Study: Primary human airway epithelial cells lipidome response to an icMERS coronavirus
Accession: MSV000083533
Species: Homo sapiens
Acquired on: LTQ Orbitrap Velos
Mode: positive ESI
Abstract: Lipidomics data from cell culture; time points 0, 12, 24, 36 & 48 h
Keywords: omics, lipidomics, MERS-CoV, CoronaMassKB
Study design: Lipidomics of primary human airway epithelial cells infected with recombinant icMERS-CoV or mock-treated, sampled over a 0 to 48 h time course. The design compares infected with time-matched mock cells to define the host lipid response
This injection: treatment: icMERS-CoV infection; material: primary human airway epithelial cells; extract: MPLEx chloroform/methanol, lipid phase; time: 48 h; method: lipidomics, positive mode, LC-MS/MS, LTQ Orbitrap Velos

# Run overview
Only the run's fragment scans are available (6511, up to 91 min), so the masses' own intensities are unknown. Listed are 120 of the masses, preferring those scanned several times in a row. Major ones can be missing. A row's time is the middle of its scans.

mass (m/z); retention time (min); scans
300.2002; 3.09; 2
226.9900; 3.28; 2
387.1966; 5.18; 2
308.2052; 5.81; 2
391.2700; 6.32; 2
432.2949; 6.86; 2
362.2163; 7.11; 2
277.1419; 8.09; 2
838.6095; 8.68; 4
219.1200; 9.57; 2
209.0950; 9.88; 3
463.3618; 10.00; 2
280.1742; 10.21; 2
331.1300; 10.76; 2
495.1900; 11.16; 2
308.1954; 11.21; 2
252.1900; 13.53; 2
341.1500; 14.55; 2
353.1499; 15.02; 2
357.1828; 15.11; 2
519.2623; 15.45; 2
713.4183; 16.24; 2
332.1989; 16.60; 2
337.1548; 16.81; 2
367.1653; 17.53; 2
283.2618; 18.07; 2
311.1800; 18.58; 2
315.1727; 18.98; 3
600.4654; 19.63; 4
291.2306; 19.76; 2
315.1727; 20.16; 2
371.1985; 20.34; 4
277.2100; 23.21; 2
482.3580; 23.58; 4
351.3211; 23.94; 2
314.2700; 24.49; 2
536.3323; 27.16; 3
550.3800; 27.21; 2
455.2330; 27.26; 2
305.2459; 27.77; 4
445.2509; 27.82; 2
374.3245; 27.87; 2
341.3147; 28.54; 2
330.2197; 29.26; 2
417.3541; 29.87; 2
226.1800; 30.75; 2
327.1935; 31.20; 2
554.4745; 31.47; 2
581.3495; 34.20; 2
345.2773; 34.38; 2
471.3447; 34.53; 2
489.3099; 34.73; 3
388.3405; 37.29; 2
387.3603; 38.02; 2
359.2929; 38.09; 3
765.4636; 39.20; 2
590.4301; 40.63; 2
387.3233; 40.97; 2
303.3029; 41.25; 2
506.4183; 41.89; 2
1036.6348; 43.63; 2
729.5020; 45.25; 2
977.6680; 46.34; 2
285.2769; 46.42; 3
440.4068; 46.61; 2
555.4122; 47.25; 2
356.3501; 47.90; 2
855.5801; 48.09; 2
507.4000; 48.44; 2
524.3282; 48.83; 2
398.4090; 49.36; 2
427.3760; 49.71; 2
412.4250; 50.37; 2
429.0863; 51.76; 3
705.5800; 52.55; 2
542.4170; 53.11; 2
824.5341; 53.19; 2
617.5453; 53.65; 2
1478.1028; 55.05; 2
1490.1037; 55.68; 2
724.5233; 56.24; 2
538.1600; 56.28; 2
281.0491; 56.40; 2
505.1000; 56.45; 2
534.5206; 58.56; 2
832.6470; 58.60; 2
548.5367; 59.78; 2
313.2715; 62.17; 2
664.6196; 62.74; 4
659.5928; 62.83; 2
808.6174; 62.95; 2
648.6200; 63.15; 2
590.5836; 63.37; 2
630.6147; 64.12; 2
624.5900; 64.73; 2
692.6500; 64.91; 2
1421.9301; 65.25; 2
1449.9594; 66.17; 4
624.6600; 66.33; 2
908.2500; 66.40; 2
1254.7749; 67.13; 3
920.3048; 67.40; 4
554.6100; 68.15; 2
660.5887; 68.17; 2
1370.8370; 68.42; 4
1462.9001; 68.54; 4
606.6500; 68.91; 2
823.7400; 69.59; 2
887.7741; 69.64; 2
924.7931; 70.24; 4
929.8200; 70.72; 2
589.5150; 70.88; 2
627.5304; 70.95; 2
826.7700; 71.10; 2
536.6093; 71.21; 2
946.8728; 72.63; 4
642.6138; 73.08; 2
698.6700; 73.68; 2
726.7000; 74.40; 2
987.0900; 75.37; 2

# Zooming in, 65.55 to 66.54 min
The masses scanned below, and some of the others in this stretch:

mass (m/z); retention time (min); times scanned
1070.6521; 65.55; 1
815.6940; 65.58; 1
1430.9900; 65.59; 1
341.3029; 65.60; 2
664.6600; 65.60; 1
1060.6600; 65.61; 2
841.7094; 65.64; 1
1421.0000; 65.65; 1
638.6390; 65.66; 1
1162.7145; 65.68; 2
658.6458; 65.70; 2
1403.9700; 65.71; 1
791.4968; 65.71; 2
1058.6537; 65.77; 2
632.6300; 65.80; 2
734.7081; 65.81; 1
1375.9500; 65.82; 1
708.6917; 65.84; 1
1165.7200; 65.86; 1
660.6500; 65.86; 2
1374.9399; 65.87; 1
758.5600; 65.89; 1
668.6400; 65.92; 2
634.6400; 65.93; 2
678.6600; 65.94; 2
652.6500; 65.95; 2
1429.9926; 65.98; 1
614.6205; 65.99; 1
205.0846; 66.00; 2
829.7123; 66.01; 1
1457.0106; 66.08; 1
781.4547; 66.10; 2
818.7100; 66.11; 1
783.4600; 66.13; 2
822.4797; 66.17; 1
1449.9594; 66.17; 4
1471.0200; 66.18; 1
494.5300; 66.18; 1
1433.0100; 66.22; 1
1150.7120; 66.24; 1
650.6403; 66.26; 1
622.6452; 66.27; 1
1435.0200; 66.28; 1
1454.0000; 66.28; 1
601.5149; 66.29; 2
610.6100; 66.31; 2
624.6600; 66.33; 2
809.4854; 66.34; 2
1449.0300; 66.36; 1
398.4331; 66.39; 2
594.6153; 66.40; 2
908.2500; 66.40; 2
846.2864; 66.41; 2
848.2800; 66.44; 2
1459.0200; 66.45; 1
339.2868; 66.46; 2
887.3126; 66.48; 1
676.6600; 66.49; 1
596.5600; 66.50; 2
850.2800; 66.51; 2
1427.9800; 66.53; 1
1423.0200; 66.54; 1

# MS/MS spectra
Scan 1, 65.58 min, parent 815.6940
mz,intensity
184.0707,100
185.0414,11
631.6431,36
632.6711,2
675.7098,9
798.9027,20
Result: sphingomyelin; SM 42:1;O2; C47H95N2O6P; [M+H]+. Only the total of carbons and double bonds is known.
Assigned peaks: m/z 675.7098 C45H91N2O+; m/z 631.6431 C42H83N2O+

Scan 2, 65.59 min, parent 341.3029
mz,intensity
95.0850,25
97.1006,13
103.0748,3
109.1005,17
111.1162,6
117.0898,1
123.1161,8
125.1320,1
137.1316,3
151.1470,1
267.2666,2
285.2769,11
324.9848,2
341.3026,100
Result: The ion is C21H41O3+. Class: Glycerolipids. May be an in-source fragment.
Assigned peaks: m/z 341.3026 precursor; m/z 285.2769 C18H37O2+ (loss of C3H4O); m/z 267.2666 C18H35O+ (loss of C3H6O2); m/z 151.1470 C11H19+; m/z 137.1316 C10H17+; m/z 125.1320 C9H17+; m/z 123.1161 C9H15+; m/z 117.0898 C6H13O2+; m/z 111.1162 C8H15+; m/z 109.1005 C8H13+; m/z 103.0748 C5H11O2+; m/z 97.1006 C7H13+; m/z 95.0850 C7H11+

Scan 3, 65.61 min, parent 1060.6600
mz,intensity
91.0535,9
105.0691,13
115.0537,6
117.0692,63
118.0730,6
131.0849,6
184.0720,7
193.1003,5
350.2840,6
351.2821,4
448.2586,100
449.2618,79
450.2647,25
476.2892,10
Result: Low-mass fragments fit 131.0849 C10H11+, 117.0692 C9H9+, 115.0537 C9H7+, 105.0691 C8H9+, 91.0535 C7H7+. Formula: undetermined. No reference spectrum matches.

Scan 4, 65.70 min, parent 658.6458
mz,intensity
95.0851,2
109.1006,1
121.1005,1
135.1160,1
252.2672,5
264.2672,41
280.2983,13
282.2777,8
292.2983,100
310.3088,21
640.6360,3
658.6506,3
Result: Lipid: Cer 44:2;O2 (C44H85NO3, [M+H-H2O]+). Only the total of carbons and double bonds is known.
Assigned peaks: m/z 658.6506 precursor; m/z 310.3088 C20H40NO+; m/z 292.2983 C20H38N+; m/z 282.2777 C18H36NO+; m/z 280.2983 C19H38N+; m/z 264.2672 C18H34N+; m/z 252.2672 C17H34N+

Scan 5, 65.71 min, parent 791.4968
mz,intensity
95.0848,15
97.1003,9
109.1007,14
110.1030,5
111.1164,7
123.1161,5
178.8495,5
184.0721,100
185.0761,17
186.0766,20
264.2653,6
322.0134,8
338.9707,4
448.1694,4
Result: Low-mass fragments fit 123.1161 C9H15+, 111.1164 C8H15+, 109.1007 C8H13+, 97.1003 C7H13+, 95.0848 C7H11+. Formula: undetermined. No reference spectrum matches.

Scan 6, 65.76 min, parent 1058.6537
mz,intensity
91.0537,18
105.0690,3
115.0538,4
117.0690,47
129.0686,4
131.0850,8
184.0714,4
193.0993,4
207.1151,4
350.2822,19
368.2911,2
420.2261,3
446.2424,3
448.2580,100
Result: Low-mass fragments fit 131.0850 C10H11+, 117.0690 C9H9+, 91.0537 C7H7+. Formula: undetermined. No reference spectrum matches.

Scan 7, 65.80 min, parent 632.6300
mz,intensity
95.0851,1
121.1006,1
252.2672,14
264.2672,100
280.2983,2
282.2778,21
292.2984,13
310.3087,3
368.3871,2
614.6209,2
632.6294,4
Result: The fragments point to ceramide: Cer 18:1;O2/24:0, C42H83NO3, [M+H-H2O]+. Double-bond positions are not determined.
Assigned peaks: m/z 632.6294 precursor; m/z 292.2984 C20H38N+; m/z 282.2778 C18H36NO+; m/z 264.2672 C18H34N+; m/z 252.2672 C17H34N+

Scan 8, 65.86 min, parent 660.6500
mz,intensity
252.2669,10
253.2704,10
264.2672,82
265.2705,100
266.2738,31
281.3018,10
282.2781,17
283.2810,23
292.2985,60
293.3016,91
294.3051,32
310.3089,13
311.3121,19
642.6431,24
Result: Formula: undetermined. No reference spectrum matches.

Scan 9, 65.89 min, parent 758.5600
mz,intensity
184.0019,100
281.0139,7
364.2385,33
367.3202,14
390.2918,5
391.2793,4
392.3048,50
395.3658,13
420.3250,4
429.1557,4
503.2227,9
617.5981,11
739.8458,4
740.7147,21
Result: Ion formula probably C42H81NO8P+. This scan alone may not settle the call.
Assigned peaks: m/z 395.3658 C29H47+; m/z 367.3202 C23H43O3+

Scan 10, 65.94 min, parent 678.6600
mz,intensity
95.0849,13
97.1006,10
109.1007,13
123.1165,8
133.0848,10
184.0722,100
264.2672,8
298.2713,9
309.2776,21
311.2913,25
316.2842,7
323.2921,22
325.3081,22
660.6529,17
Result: Low-mass fragments fit 123.1165 C9H15+, 109.1007 C8H13+, 97.1006 C7H13+, 95.0849 C7H11+. Formula: undetermined. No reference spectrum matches.

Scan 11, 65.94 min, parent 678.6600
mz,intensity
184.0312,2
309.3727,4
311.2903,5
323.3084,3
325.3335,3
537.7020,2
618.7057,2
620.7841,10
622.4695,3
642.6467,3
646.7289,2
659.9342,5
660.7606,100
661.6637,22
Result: Reads as inorganic or metal-containing ion.

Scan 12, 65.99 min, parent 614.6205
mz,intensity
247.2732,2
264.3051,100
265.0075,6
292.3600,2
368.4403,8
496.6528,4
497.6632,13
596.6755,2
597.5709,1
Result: Ion formula probably C42H80NO+. This scan alone may not settle the call. Much of the strong signal is not assigned to this ion.

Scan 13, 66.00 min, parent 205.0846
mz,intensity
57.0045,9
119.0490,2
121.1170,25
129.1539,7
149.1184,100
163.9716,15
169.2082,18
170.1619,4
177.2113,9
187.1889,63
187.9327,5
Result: Ion formula probably C12H13O3+. This scan alone may not settle the call. Much of the strong signal is not assigned to this ion.

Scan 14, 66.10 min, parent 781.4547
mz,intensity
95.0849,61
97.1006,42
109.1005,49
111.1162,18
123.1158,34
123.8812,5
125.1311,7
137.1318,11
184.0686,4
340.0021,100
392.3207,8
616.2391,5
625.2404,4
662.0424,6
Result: Low-mass fragments fit 137.1318 C10H17+, 125.1311 C9H17+, 123.1158 C9H15+, 111.1162 C8H15+, 109.1005 C8H13+, 97.1006 C7H13+, 95.0849 C7H11+. Formula: undetermined. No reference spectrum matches.

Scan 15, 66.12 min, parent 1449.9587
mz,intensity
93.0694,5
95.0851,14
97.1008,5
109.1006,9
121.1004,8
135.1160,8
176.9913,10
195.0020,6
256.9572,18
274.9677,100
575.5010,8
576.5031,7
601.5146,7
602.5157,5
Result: Ion formula probably C79H144NaO17P2+.
Assigned peaks: m/z 274.9677 C3H10NaO9P2+; m/z 256.9572 C3H8NaO8P2+; m/z 195.0020 C3H9NaO6P+; m/z 176.9913 C3H7NaO5P+; m/z 135.1160 C10H15+; m/z 121.1004 C9H13+; m/z 109.1006 C8H13+; m/z 97.1008 C7H13+; m/z 95.0851 C7H11+; m/z 93.0694 C7H9+

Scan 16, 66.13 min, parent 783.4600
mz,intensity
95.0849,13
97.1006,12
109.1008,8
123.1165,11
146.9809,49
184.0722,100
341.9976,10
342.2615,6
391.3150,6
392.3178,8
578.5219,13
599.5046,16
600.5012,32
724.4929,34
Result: Low-mass fragments fit 123.1165 C9H15+, 109.1008 C8H13+, 97.1006 C7H13+, 95.0849 C7H11+. Formula: undetermined. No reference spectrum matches.

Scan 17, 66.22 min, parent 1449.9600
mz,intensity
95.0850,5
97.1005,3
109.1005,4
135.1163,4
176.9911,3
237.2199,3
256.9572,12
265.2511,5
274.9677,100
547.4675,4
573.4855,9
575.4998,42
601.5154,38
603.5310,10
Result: Ion formula probably C79H144NaO17P2+.
Assigned peaks: m/z 274.9677 C3H10NaO9P2+; m/z 265.2511 C18H33O+; m/z 256.9572 C3H8NaO8P2+; m/z 95.0850 C7H11+

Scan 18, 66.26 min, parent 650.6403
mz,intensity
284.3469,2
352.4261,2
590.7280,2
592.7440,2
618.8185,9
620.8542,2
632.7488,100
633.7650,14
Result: Ion formula probably C42H84NO3+.

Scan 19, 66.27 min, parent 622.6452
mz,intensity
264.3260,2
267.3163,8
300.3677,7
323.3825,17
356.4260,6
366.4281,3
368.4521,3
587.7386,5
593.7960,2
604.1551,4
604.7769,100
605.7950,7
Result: Ion formula probably C41H84NO2+. This scan alone may not settle the call.

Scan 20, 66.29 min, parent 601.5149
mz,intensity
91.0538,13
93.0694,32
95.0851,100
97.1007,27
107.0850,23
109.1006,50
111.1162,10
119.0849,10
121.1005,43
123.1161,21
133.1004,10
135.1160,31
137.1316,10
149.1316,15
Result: Ion C39H69O4+, likely [M+H-H2O]+ of C39H70O5; structure open. Class: Glycerolipids.
Assigned peaks: m/z 149.1316 C11H17+; m/z 137.1316 C10H17+; m/z 135.1160 C10H15+; m/z 133.1004 C10H13+; m/z 123.1161 C9H15+; m/z 121.1005 C9H13+; m/z 119.0849 C9H11+; m/z 111.1162 C8H15+; m/z 109.1006 C8H13+; m/z 107.0850 C8H11+; m/z 97.1007 C7H13+; m/z 95.0851 C7H11+; m/z 93.0694 C7H9+; m/z 91.0538 C7H7+

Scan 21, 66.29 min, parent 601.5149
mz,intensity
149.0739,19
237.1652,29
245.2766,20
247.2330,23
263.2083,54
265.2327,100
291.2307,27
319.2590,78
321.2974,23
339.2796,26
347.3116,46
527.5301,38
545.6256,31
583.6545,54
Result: Ion formula probably C39H69O4+.

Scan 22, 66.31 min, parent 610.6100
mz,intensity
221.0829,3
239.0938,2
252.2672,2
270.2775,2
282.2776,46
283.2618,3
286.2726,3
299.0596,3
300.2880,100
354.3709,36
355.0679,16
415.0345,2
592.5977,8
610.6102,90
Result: [M+H]+ of Cer 39:0;O2, C39H79NO3.
Assigned peaks: m/z 610.6102 precursor; m/z 592.5977 C39H78NO2+ (loss of H2O); m/z 354.3709 C23H48NO+; m/z 300.2880 C18H38NO2+; m/z 282.2776 C18H36NO+

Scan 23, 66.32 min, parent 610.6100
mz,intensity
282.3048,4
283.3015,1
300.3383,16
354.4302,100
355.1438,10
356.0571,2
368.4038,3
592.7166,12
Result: The ion is C39H80NO3+. This scan alone may not settle the call.

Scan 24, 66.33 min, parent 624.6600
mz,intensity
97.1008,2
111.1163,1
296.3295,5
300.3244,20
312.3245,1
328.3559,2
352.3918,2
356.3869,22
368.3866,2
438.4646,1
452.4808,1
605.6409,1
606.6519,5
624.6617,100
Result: C41H86NO2+ fits the precursor's mass; [M+H]+ of C41H85NO2. Structure not assigned.
Assigned peaks: m/z 624.6617 precursor; m/z 606.6519 C41H84NO+ (loss of H2O); m/z 452.4808 C30H62NO+; m/z 438.4646 C29H60NO+; m/z 368.3866 C24H50NO+; m/z 356.3869 C23H50NO+; m/z 352.3918 C24H50N+; m/z 328.3559 C21H46NO+; m/z 312.3245 C20H42NO+; m/z 300.3244 C19H42NO+; m/z 296.3295 C20H42N+; m/z 111.1163 C8H15+; m/z 97.1008 C7H13+

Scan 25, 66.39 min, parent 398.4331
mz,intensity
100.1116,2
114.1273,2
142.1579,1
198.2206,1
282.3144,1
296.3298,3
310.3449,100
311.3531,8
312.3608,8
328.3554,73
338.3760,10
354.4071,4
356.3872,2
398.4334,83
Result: The ion is C26H56NO+.
Assigned peaks: m/z 398.4334 precursor; m/z 338.3760 C23H48N+ (loss of C3H8O); m/z 328.3554 C21H46NO+ (loss of C5H10); m/z 312.3608 C21H46N+ (loss of C5H10O); m/z 310.3449 C21H44N+ (loss of C5H12O)

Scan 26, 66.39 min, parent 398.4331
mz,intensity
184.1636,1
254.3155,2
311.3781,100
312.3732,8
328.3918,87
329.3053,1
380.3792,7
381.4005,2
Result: The ion is C26H56NO+. This scan alone may not settle the call.

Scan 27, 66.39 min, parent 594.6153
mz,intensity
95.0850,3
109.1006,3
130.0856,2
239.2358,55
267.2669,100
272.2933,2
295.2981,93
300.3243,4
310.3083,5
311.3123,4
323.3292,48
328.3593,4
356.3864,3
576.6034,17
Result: Best formula C39H79NO2 as [M+H]+; not identified further.
Assigned peaks: m/z 576.6034 C39H78NO+ (loss of H2O); m/z 323.3292 C22H43O+; m/z 310.3083 C20H40NO+; m/z 295.2981 C20H39O+; m/z 267.2669 C18H35O+; m/z 239.2358 C16H31O+

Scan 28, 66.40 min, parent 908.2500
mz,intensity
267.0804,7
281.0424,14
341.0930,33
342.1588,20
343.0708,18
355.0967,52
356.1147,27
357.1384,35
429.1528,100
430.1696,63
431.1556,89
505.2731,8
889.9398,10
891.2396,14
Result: Reads as siloxane background ion. This scan alone may not settle the call.

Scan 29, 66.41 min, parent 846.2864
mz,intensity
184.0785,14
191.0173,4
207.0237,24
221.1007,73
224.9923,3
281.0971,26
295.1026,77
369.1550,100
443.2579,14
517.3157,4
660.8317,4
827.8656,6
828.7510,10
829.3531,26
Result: Reads as siloxane background ion. This scan alone may not settle the call.

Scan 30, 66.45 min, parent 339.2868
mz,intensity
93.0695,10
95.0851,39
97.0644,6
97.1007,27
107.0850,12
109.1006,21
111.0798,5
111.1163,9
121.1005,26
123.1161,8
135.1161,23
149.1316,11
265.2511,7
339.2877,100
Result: The ion is C21H39O3+.
Assigned peaks: m/z 339.2877 precursor; m/z 265.2511 C18H33O+ (loss of C3H6O2); m/z 149.1316 C11H17+; m/z 135.1161 C10H15+; m/z 123.1161 C9H15+; m/z 121.1005 C9H13+; m/z 111.1163 C8H15+; m/z 111.0798 C7H11O+; m/z 109.1006 C8H13+; m/z 107.0850 C8H11+; m/z 97.1007 C7H13+; m/z 97.0644 C6H9O+; m/z 95.0851 C7H11+; m/z 93.0695 C7H9+

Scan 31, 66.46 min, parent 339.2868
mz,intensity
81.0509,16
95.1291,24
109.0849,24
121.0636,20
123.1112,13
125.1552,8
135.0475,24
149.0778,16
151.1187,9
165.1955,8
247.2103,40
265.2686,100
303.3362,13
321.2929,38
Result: The ion is C21H39O3+. This scan alone may not settle the call. Much of the strong signal is not assigned to this ion.

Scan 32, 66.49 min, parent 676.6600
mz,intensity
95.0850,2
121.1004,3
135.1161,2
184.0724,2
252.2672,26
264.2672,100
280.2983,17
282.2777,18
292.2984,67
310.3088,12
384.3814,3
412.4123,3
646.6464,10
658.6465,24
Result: Level 3: Cer 44:2;O2 | C44H85NO3 | [M+H]+. Only the total of carbons and double bonds is known.
Assigned peaks: m/z 658.6465 C44H84NO2+ (loss of H2O); m/z 646.6464 C43H84NO2+ (loss of CH2O); m/z 310.3088 C20H40NO+; m/z 292.2984 C20H38N+; m/z 282.2777 C18H36NO+; m/z 280.2983 C19H38N+; m/z 264.2672 C18H34N+; m/z 252.2672 C17H34N+

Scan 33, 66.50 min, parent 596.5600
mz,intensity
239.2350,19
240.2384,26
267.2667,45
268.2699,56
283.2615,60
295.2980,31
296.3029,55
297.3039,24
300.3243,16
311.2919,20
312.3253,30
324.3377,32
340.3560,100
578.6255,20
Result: Ion formula probably C37H74NO4+.
Assigned peaks: m/z 340.3560 C22H46NO+; m/z 312.3253 C20H42NO+; m/z 311.2919 C20H39O2+; m/z 300.3243 C19H42NO+; m/z 295.2980 C20H39O+; m/z 283.2615 C18H35O2+; m/z 267.2667 C18H35O+; m/z 239.2350 C16H31O+

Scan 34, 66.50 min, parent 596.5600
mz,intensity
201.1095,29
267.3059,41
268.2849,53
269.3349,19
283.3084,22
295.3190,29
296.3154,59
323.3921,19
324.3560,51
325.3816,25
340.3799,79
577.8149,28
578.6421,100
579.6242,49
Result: Ion formula probably C37H74NO4+. This scan alone may not settle the call.

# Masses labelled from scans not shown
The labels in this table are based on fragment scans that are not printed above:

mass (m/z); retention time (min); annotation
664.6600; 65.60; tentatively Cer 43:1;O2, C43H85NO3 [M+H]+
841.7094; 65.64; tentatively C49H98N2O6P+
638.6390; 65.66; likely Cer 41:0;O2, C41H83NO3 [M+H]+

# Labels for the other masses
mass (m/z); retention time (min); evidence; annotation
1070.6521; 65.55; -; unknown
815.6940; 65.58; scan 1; SM 42:1;O2, C47H95N2O6P [M+H]+
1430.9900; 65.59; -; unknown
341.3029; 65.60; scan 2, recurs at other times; C21H41O3+ (perhaps background, or a peak's tail)
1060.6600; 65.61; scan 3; unknown
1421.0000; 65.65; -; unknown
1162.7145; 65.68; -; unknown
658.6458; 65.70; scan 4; Cer 44:2;O2, C44H85NO3 [M+H-H2O]+
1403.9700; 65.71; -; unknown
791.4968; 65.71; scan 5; unknown
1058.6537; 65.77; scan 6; unknown
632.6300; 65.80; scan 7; Cer 18:1;O2/24:0, C42H83NO3 [M+H-H2O]+
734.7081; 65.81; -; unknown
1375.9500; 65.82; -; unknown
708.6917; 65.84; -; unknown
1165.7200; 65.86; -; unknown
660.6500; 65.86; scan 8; unknown
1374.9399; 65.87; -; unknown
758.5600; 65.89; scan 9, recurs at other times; tentatively C42H81NO8P+ (perhaps background, or a peak's tail)
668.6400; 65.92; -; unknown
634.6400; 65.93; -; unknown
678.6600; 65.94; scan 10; unknown
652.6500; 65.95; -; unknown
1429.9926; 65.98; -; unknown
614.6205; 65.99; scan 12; tentatively C42H80NO+ (the spectrum may be mixed)
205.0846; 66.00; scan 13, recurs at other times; tentatively C12H13O3+ (the spectrum may be mixed) (perhaps background, or a peak's tail)
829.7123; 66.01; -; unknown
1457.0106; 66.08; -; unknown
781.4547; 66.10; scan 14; unknown
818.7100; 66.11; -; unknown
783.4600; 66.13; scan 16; unknown
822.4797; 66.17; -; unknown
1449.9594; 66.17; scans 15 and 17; tentatively C79H144NaO17P2+
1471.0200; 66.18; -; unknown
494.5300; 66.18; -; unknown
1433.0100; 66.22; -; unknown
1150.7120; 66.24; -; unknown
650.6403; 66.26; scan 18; tentatively C42H84NO3+
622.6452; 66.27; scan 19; tentatively C41H84NO2+
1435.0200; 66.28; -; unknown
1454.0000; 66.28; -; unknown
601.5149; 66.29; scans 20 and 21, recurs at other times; probably C39H70O5 [M+H-H2O]+ (perhaps background, or a peak's tail)
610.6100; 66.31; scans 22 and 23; Cer 39:0;O2, C39H79NO3 [M+H]+
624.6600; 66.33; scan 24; probably C41H85NO2 [M+H]+
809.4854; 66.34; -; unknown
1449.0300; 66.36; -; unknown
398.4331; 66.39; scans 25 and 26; C26H56NO+
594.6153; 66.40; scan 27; probably C39H79NO2 [M+H]+
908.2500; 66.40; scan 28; probably a siloxane background ion
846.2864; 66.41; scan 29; probably a siloxane background ion
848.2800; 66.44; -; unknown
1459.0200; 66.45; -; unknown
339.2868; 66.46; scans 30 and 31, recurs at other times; C21H39O3+ (perhaps background, or a peak's tail)
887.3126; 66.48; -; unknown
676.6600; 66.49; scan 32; Cer 44:2;O2, C44H85NO3 [M+H]+
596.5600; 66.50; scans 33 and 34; tentatively C37H74NO4+
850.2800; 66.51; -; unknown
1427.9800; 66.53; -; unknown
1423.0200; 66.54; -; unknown